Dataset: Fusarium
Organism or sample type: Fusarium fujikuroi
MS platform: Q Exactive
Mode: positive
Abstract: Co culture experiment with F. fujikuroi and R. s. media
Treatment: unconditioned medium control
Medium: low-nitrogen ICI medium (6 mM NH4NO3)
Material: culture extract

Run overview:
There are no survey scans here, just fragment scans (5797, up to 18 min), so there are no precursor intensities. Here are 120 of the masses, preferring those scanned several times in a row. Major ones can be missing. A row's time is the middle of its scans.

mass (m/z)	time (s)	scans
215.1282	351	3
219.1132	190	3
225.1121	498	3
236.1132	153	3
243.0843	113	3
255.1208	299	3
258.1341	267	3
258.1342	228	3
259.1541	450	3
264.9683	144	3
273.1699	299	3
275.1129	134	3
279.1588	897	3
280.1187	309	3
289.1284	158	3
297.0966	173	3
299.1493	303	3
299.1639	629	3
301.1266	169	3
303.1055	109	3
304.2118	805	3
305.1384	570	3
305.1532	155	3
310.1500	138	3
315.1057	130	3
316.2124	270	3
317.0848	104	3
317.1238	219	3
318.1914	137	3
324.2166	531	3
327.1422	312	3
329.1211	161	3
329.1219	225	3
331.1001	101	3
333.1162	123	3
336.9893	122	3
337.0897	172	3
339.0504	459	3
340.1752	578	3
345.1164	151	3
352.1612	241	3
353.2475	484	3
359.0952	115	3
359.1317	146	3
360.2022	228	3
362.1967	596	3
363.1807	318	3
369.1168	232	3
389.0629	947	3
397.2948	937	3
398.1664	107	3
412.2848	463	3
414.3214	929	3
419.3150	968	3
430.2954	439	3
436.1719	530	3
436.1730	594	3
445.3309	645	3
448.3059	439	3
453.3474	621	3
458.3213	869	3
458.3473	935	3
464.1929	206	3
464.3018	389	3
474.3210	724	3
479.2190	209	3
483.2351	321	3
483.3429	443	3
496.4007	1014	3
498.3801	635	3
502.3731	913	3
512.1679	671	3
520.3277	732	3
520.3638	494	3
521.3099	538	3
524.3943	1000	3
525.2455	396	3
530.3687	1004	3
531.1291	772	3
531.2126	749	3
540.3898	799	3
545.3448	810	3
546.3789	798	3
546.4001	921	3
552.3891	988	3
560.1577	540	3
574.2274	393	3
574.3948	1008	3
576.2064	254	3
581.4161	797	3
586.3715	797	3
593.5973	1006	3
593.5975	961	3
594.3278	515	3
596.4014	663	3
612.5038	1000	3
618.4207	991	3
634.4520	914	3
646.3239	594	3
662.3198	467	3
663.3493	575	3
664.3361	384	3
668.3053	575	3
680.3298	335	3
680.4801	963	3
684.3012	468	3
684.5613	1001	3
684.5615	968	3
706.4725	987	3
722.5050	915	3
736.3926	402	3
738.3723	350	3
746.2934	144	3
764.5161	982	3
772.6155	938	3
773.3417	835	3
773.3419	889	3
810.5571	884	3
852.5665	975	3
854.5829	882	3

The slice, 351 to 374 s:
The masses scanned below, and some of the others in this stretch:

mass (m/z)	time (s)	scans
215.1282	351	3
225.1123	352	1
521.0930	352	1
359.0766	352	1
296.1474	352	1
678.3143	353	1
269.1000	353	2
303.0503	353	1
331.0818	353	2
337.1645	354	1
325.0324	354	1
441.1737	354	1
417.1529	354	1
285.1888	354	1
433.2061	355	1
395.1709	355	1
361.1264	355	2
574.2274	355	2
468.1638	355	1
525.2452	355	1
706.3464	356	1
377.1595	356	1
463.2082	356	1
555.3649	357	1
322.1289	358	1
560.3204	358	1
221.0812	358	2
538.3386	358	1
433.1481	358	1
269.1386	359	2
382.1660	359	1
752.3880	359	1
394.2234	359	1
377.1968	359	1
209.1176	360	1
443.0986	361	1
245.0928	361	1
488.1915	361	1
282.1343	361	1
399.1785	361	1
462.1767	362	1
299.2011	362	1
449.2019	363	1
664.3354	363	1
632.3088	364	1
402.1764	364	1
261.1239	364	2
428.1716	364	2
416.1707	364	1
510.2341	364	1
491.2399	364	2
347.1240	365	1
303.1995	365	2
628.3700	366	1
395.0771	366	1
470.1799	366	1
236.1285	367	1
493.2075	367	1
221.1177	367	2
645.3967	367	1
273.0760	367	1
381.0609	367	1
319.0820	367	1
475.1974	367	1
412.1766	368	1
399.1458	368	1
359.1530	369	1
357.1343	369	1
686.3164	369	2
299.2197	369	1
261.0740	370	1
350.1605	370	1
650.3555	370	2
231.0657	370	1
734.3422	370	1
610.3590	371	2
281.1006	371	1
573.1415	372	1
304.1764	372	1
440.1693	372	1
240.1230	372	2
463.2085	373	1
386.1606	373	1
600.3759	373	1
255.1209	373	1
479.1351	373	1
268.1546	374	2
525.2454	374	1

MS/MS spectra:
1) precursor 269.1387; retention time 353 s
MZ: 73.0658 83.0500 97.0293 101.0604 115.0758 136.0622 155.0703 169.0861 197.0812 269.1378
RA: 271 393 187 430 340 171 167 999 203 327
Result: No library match. No formula scored well. Small ions: 101.0604 C5H9O2+, 97.0293 C5H5O2+, 83.0500 C5H7O+, 73.0658 C4H9O+.

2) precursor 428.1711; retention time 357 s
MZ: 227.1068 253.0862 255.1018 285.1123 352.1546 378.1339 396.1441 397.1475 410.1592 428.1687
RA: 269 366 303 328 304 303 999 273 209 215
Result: Tentative composition C23H26NO7+. This ion alone may not settle the call. Estimated probability 0.67.
Fragment ions: 227.1068 C15H15O2+; 253.0862 C16H13O3+; 255.1018 C16H15O3+; 285.1123 C17H17O4+; 352.1546 C21H22NO4+; 378.1339 C22H20NO5+; 396.1441 C22H22NO6+; 410.1592 C23H24NO6+; 428.1687 C23H26NO7+ (precursor)

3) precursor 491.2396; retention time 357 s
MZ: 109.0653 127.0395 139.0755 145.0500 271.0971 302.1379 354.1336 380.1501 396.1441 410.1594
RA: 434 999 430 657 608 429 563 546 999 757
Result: Tentative composition C26H31N6O4+. The call may need more than this one scan. Estimated probability 0.59.
Fragment ions: 109.0653 C7H9O+; 127.0395 C6H7O3+; 139.0755 C8H11O2+; 145.0500 C6H9O4+; 354.1336 C18H18N4O4+•; 380.1501 C23H18N5O+

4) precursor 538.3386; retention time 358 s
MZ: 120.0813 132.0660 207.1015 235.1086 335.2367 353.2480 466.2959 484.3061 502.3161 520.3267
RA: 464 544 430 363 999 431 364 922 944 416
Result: Ion C29H48NO8+, likely [M+H]+ of C29H47NO8; structure open. Estimated probability 0.94. Class: Steroids and steroid derivatives.
Fragment ions: 120.0813 C8H10N+; 132.0660 C5H10NO3+; 207.1015 C12H15O3+; 466.2959 C29H40NO4+; 484.3061 C29H42NO5+; 502.3161 C29H44NO6+; 520.3267 C29H46NO7+

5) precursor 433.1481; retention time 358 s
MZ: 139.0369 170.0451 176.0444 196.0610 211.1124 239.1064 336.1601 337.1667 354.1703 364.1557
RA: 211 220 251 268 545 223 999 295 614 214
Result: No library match. No formula scored well.

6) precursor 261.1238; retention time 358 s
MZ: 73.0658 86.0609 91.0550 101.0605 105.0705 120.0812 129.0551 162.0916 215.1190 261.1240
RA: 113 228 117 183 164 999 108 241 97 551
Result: Composition C14H17N2O3+; not identified further. Estimated probability 0.99. Class: Carboxylic acids and derivatives.
Fragment ions: 73.0658 C4H9O+; 86.0609 C4H8NO+; 91.0550 C7H7+; 101.0605 C5H9O2+; 105.0705 C8H9+; 120.0812 C8H10N+; 129.0551 C6H9O3+; 162.0916 C10H12NO+; 215.1190 C13H15N2O+; 261.1240 C14H17N2O3+ (precursor)

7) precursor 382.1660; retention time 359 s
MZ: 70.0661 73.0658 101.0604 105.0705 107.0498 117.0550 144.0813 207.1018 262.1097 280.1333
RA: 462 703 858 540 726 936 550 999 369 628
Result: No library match. Tentative formulas, best first: C22H24NO5+ 0.62. Top candidate: [M+H]+ of C22H23NO5. Under C22H24NO5+: fragments: 280.1333 C18H18NO2+, 262.1097 C14H16NO4+, 207.1018 C12H15O3+, 144.0813 C10H10N+, 117.0550 C5H9O3+, 107.0498 C7H7O+, 105.0705 C8H9+, 101.0604 C5H9O2+, 73.0658 C4H9O+, 70.0661 C4H8N+.

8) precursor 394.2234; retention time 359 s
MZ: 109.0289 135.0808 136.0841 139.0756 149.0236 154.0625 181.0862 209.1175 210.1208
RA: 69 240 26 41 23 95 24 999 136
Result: [M+NH4]+ of C21H28O6, probably Bisphenol A bis(2,3-dihydroxypropyl) ether, CC(C)(c1ccc(OCC(O)CO)cc1)c1ccc(OCC(O)CO)cc1. Estimated probability 0.89. Class: Benzene and substituted derivatives.
Fragment ions: 109.0289 C6H5O2+; 135.0808 C9H11O+; 139.0756 C8H11O2+; 209.1175 C12H17O3+ (piece *C(C)(C)c1ccc(OCC(O)CO)cc1)
Ranked candidates for C21H28O6 [M+NH4]+: Bisphenol A bis(2,3-dihydroxypropyl) ether, CC(C)(c1ccc(OCC(O)CO)cc1)c1ccc(OCC(O)CO)cc1 (0.89); not listed (0.11)

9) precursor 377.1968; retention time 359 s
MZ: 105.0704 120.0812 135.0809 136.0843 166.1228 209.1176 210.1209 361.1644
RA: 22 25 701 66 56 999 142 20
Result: Appears at about the same time as scan 8, and together they fit one molecule, C21H28O6, as [M+NH4]+ there and [M+H]+ here. Tentatively Bisphenol A bis(2,3-dihydroxypropyl) ether, CC(C)(c1ccc(OCC(O)CO)cc1)c1ccc(OCC(O)CO)cc1 (C21H28O6, [M+H]+). Estimated probability 0.52. Class: Benzene and substituted derivatives.
Fragment ions: 135.0809 C9H11O+; 209.1176 C12H17O3+
Ranked candidates for C21H28O6 [M+H]+: Bisphenol A bis(2,3-dihydroxypropyl) ether, CC(C)(c1ccc(OCC(O)CO)cc1)c1ccc(OCC(O)CO)cc1 (0.52); not listed (0.48)

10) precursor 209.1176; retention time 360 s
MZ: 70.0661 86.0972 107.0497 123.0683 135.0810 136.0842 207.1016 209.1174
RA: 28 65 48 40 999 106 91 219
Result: Composition C12H17O3+; not identified further. Estimated probability 0.99.
Fragment ions: 107.0497 C7H7O+; 135.0810 C9H11O+; 209.1174 C12H17O3+ (precursor)

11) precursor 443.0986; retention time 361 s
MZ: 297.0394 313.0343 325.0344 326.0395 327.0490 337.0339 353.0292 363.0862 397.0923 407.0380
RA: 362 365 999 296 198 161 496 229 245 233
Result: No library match. Tentative formulas, best first: C14H23N2O12S+ 0.19.

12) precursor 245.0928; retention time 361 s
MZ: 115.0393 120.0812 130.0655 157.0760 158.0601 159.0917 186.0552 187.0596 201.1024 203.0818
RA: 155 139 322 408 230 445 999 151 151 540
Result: Ion C13H13N2O3+, likely [M+H]+ of C13H12N2O3; structure open. Estimated probability 0.82.
Fragment ions: 115.0393 C5H7O3+; 120.0812 C8H10N+; 130.0655 C9H8N+; 157.0760 C10H9N2+; 158.0601 C10H8NO+; 159.0917 C10H11N2+; 186.0552 C11H8NO2+; 201.1024 C12H13N2O+; 203.0818 C11H11N2O2+

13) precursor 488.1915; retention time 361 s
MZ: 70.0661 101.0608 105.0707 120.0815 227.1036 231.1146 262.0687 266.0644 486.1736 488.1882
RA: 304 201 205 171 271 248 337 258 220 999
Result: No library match. No formula scored well. Small ions: 120.0815 C8H10N+, 105.0707 C8H9+, 101.0608 C5H9O2+, 70.0661 C4H8N+. Commonly read as 120.0815 (phenylalanine immonium), 70.0661 (proline immonium), though other structures fit.

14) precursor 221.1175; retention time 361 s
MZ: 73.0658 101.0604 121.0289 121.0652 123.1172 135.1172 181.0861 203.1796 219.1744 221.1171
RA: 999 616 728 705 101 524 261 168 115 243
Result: Tentative composition C13H17O3+. The call may need more than this one scan. Estimated probability 0.68.
Fragment ions: 73.0658 C4H9O+; 101.0604 C5H9O2+; 121.0289 C7H5O2+; 121.0652 C8H9O+; 123.1172 C9H15+; 135.1172 C10H15+; 181.0861 C10H13O3+; 221.1171 C13H17O3+ (precursor)

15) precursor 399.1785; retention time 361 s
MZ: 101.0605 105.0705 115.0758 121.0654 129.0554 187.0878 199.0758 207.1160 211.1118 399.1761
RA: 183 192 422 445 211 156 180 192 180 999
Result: Comes out with scan 8, and the two masses fit one molecule, C21H28O6, as [M+NH4]+ there and [M+Na]+ here. From this scan alone: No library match. No formula scored well. Small ions: 129.0554 C6H9O3+, 121.0654 C8H9O+, 105.0705 C8H9+, 101.0605 C5H9O2+.

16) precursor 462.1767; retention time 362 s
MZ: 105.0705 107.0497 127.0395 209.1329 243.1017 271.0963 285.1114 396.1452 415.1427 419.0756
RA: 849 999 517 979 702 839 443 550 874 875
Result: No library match. No formula scored well. Small ions: 107.0497 C7H7O+, 105.0705 C8H9+.

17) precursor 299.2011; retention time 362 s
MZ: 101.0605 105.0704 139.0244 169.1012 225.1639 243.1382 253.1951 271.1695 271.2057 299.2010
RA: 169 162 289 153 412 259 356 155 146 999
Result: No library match. No formula scored well. Small ions: 169.1012 C13H13+, 105.0704 C8H9+, 101.0605 C5H9O2+.

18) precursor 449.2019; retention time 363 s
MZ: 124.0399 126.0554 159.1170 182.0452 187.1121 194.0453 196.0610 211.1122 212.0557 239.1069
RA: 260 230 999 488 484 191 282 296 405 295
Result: Probably not a sample metabolite as such: calcium adduct ion, CaC15H36N3O8Na+. Estimated probability 0.50.

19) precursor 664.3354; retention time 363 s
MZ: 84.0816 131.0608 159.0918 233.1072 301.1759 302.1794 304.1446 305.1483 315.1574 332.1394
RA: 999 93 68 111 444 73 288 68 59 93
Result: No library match. No formula scored well. Small ions: 159.0918 C10H11N2+, 131.0608 C8H7N2+, 84.0816 C5H10N+. Commonly read as 84.0816 (lysine or pipecolate immonium), though other structures fit.

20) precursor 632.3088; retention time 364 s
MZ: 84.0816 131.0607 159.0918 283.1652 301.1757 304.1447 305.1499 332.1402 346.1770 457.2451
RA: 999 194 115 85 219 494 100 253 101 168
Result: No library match. No formula scored well. Small ions: 159.0918 C10H11N2+, 131.0607 C8H7N2+, 84.0816 C5H10N+. Commonly read as 84.0816 (lysine or pipecolate immonium), though other structures fit.

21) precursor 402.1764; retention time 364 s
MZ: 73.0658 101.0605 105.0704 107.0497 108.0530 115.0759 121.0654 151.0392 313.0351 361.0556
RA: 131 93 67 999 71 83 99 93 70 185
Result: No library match. Tentative formulas, best first: C18H28NO9+ 0.35. Small ions: 121.0654 C8H9O+, 107.0497 C7H7O+, 105.0704 C8H9+, 101.0605 C5H9O2+, 73.0658 C4H9O+.

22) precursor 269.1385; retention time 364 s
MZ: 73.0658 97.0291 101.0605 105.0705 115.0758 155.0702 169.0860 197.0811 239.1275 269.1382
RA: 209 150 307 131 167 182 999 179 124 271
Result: Ion C14H21O5+, likely [M+H]+ of C14H20O5; structure open. This scan alone may not settle the call. Estimated probability 0.76.
Fragment ions: 73.0658 C4H9O+; 97.0291 C5H5O2+; 101.0605 C5H9O2+; 105.0705 C8H9+; 115.0758 C6H11O2+; 155.0702 C8H11O3+; 169.0860 C9H13O3+; 197.0811 C10H13O4+; 239.1275 C13H19O4+; 269.1382 C14H21O5+ (precursor)

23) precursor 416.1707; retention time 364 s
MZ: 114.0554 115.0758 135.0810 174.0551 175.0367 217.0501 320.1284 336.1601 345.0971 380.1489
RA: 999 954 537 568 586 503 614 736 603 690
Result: Probably not a sample metabolite as such: calcium adduct ion, CaC17H29N4O4Na+. Estimated probability 0.59.

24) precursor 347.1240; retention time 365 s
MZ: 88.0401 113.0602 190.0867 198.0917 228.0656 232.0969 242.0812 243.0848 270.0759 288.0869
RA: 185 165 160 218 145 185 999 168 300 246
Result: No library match. Tentative formulas, best first: C17H19N2O6+ 0.52. Top candidate: [M+H]+ of C17H18N2O6. Under C17H19N2O6+: fragments: 288.0869 C15H14NO5+, 270.0759 C15H12NO4+, 242.0812 C14H12NO3+, 232.0969 C13H14NO3+, 228.0656 C13H10NO3+, 198.0917 C13H12NO+, 190.0867 C11H12NO2+, 113.0602 C6H9O2+, 88.0401 C3H6NO2+.

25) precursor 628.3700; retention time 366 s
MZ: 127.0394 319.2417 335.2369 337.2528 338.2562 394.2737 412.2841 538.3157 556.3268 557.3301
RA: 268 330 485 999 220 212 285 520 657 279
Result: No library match. No formula scored well.

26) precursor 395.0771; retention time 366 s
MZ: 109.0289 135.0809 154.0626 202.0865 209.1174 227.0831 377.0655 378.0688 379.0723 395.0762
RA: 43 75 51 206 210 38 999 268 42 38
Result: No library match. No formula scored well.

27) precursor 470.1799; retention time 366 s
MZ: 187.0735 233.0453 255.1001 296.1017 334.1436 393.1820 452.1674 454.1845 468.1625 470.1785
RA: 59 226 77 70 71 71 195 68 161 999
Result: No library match. Tentative formulas, best first: C23H29NNaO8+ 0.30; C20H33KNO9+ 0.22.

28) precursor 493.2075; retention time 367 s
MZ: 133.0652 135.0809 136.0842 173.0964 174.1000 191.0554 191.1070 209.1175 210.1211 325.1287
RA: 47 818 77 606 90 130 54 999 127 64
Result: Tentative composition C25H33O10+. This ion alone may not settle the call. Estimated probability 0.86.
Fragment ions: 133.0652 C9H9O+; 135.0809 C9H11O+; 173.0964 C12H13O+; 191.0554 C7H11O6+; 191.1070 C12H15O2+; 209.1175 C12H17O3+; 325.1287 C16H21O7+

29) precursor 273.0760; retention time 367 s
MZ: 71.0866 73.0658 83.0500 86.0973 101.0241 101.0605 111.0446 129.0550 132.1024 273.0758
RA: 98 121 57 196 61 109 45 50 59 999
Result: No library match. No formula scored well. Small ions: 111.0446 C6H7O2+, 101.0605 C5H9O2+, 101.0241 C4H5O3+, 86.0973 C5H12N+, 83.0500 C5H7O+, 73.0658 C4H9O+, 71.0866 C5H11+. Commonly read as 86.0973 (leucine or isoleucine immonium), though other structures fit.

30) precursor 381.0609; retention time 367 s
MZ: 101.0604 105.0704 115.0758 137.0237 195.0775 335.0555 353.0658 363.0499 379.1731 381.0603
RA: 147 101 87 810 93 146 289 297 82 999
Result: Tentative composition C20H13O8+. Estimated probability 0.84.
Fragment ions: 137.0237 C7H5O3+; 335.0555 C19H11O6+; 353.0658 C19H13O7+; 363.0499 C20H11O7+; 381.0603 C20H13O8+ (precursor)

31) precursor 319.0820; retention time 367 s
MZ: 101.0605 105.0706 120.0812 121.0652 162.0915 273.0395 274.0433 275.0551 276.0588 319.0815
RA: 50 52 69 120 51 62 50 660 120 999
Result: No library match. No formula scored well. Small ions: 105.0706 C8H9+, 101.0605 C5H9O2+.

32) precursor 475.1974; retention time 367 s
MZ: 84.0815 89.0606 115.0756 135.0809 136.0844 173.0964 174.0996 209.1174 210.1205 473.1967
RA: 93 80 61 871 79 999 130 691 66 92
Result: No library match. No formula scored well. Small ions: 89.0606 C4H9O2+, 84.0815 C5H10N+.

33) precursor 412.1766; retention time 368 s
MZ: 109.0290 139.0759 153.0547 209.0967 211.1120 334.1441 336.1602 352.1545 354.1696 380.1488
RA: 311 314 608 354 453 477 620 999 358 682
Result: Reads as metal adduct ion. Estimated probability 0.59.

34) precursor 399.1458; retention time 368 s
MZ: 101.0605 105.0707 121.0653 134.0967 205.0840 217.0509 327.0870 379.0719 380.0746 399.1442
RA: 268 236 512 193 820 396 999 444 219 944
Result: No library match. No formula scored well. Small ions: 134.0967 C9H12N+, 105.0707 C8H9+, 101.0605 C5H9O2+.

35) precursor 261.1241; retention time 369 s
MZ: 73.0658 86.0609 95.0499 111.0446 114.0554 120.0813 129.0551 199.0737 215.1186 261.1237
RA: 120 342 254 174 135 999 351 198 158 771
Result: Ion C14H17N2O3+, likely [M+H]+ of C14H16N2O3; structure open. Estimated probability 0.98. Class: Carboxylic acids and derivatives.
Fragment ions: 73.0658 C4H9O+; 86.0609 C4H8NO+; 95.0499 C6H7O+; 111.0446 C6H7O2+; 114.0554 C5H8NO2+; 120.0813 C8H10N+; 129.0551 C6H9O3+; 215.1186 C13H15N2O+; 261.1237 C14H17N2O3+ (precursor)
Ranked candidates for C14H16N2O3 [M+H]+: cyclo(Phe-4-Hyp), O=C1C(Cc2ccccc2)N=C(O)C2CC(O)CN12 (0.27); cyclo(-L-Phe-D-6-Hyp), O=C1C(Cc2ccccc2)N=C(O)C2(O)CCCN12 (0.26); 3S-hydroxylcyclo(S-Pro-S-Phe), O=C1NC(Cc2ccccc2)C(=O)N2C(O)CCC12 (0.06); not listed (0.41)

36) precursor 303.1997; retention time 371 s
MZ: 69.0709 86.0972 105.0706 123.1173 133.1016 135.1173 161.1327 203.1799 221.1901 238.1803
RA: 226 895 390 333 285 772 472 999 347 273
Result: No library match. No formula scored well. Small ions: 123.1173 C9H15+, 86.0972 C5H12N+, 69.0709 C5H9+. Commonly read as 86.0972 (leucine or isoleucine immonium), though other structures fit.

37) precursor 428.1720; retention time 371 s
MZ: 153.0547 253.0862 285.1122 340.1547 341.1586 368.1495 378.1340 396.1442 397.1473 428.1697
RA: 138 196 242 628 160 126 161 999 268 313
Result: Reads as metal adduct ion. Estimated probability 0.61.

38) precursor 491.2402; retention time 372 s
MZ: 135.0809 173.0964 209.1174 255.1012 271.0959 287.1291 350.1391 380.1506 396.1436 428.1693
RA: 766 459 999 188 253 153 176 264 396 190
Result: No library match. No formula scored well.

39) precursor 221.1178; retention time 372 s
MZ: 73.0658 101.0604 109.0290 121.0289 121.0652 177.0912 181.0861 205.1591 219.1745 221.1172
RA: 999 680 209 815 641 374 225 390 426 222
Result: Tentative composition C13H17O3+. The call may need more than this one scan. Estimated probability 0.54.
Fragment ions: 73.0658 C4H9O+; 101.0604 C5H9O2+; 109.0290 C6H5O2+; 121.0289 C7H5O2+; 121.0652 C8H9O+; 177.0912 C11H13O2+; 181.0861 C10H13O3+; 221.1172 C13H17O3+ (precursor)

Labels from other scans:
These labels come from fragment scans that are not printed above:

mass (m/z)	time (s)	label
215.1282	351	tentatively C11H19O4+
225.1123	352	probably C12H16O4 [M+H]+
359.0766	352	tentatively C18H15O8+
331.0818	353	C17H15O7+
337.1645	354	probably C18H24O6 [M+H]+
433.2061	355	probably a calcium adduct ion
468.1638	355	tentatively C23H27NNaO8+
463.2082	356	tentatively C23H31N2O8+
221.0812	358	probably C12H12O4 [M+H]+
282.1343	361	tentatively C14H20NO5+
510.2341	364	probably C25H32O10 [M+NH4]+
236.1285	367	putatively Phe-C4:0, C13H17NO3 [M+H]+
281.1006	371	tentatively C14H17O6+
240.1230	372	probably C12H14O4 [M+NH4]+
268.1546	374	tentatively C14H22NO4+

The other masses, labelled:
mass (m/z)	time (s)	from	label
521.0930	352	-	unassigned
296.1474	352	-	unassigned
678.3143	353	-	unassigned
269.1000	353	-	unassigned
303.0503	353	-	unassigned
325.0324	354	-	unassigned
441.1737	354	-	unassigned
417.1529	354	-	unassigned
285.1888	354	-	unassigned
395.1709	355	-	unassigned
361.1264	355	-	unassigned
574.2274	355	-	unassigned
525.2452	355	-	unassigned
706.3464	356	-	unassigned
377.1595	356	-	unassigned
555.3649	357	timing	probably [M+NH4]+ of the molecule that gives 538.3386 (C29H47NO8)
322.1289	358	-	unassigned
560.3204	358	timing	probably [M+Na]+ of the molecule that gives 538.3386 (C29H47NO8)
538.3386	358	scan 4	probably C29H47NO8 [M+H]+
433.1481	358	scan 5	unassigned
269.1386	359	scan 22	probably C14H20O5 [M+H]+
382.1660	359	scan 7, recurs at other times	unassigned (perhaps background, or a peak's tail)
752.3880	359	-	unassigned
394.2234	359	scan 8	likely Bisphenol A bis(2,3-dihydroxypropyl) ether, C21H28O6 [M+NH4]+, usually a lab contaminant
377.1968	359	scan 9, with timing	probably [M+H]+ of the molecule that gives 394.2234 (likely Bisphenol A bis(2,3-dihydroxypropyl) ether), usually a lab contaminant
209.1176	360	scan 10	C12H17O3+
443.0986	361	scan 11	unassigned
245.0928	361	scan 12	probably C13H12N2O3 [M+H]+
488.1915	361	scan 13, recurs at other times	unassigned (perhaps background, or a peak's tail)
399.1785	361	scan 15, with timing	probably [M+Na]+ of the molecule that gives 394.2234 (likely Bisphenol A bis(2,3-dihydroxypropyl) ether), usually a lab contaminant
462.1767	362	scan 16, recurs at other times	unassigned (perhaps background, or a peak's tail)
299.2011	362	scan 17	unassigned
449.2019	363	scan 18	probably a calcium adduct ion
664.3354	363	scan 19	unassigned
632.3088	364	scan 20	unassigned
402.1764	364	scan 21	unassigned
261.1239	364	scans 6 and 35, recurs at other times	probably C14H16N2O3 [M+H]+ (perhaps background, or a peak's tail)
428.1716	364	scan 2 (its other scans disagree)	tentatively C23H26NO7+
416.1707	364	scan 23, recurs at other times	probably a calcium adduct ion (perhaps background, or a peak's tail)
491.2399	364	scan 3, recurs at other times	tentatively C26H31N6O4+ (perhaps background, or a peak's tail)
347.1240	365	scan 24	unassigned
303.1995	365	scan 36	unassigned
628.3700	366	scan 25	unassigned
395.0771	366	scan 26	unassigned
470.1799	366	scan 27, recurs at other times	unassigned (perhaps background, or a peak's tail)
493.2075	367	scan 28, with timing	probably [M+H]+ of the molecule that gives 510.2341 (C25H32O10)
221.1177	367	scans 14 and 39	tentatively C13H17O3+
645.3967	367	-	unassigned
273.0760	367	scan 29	unassigned
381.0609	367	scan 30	tentatively C20H13O8+
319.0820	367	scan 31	unassigned
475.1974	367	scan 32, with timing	probably [M+H-H2O]+ of the molecule that gives 510.2341 (C25H32O10)
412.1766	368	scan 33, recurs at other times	probably a metal adduct ion (perhaps background, or a peak's tail)
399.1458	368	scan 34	unassigned
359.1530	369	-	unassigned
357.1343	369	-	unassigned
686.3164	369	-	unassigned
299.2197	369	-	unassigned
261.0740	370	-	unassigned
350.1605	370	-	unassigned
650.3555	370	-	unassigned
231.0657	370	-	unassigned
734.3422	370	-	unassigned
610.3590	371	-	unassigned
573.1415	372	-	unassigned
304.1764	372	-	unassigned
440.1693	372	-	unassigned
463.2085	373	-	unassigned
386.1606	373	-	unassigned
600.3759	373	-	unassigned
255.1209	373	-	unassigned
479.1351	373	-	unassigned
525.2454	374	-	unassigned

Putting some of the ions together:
- At 358 s, 3 masses probably come from one molecule, C29H47NO8: 538.3386 [M+H]+, 560.3204 [M+Na]+ and 555.3649 [M+NH4]+.
- At 359 s, 3 masses probably come from one molecule, likely Bisphenol A bis(2,3-dihydroxypropyl) ether (C21H28O6), usually a lab contaminant: 394.2234 [M+NH4]+, 377.1968 [M+H]+ and 399.1785 [M+Na]+.
- At 364 s, 3 masses probably come from one molecule, C25H32O10: 510.2341 [M+NH4]+, 493.2075 [M+H]+ and 475.1974 [M+H-H2O]+.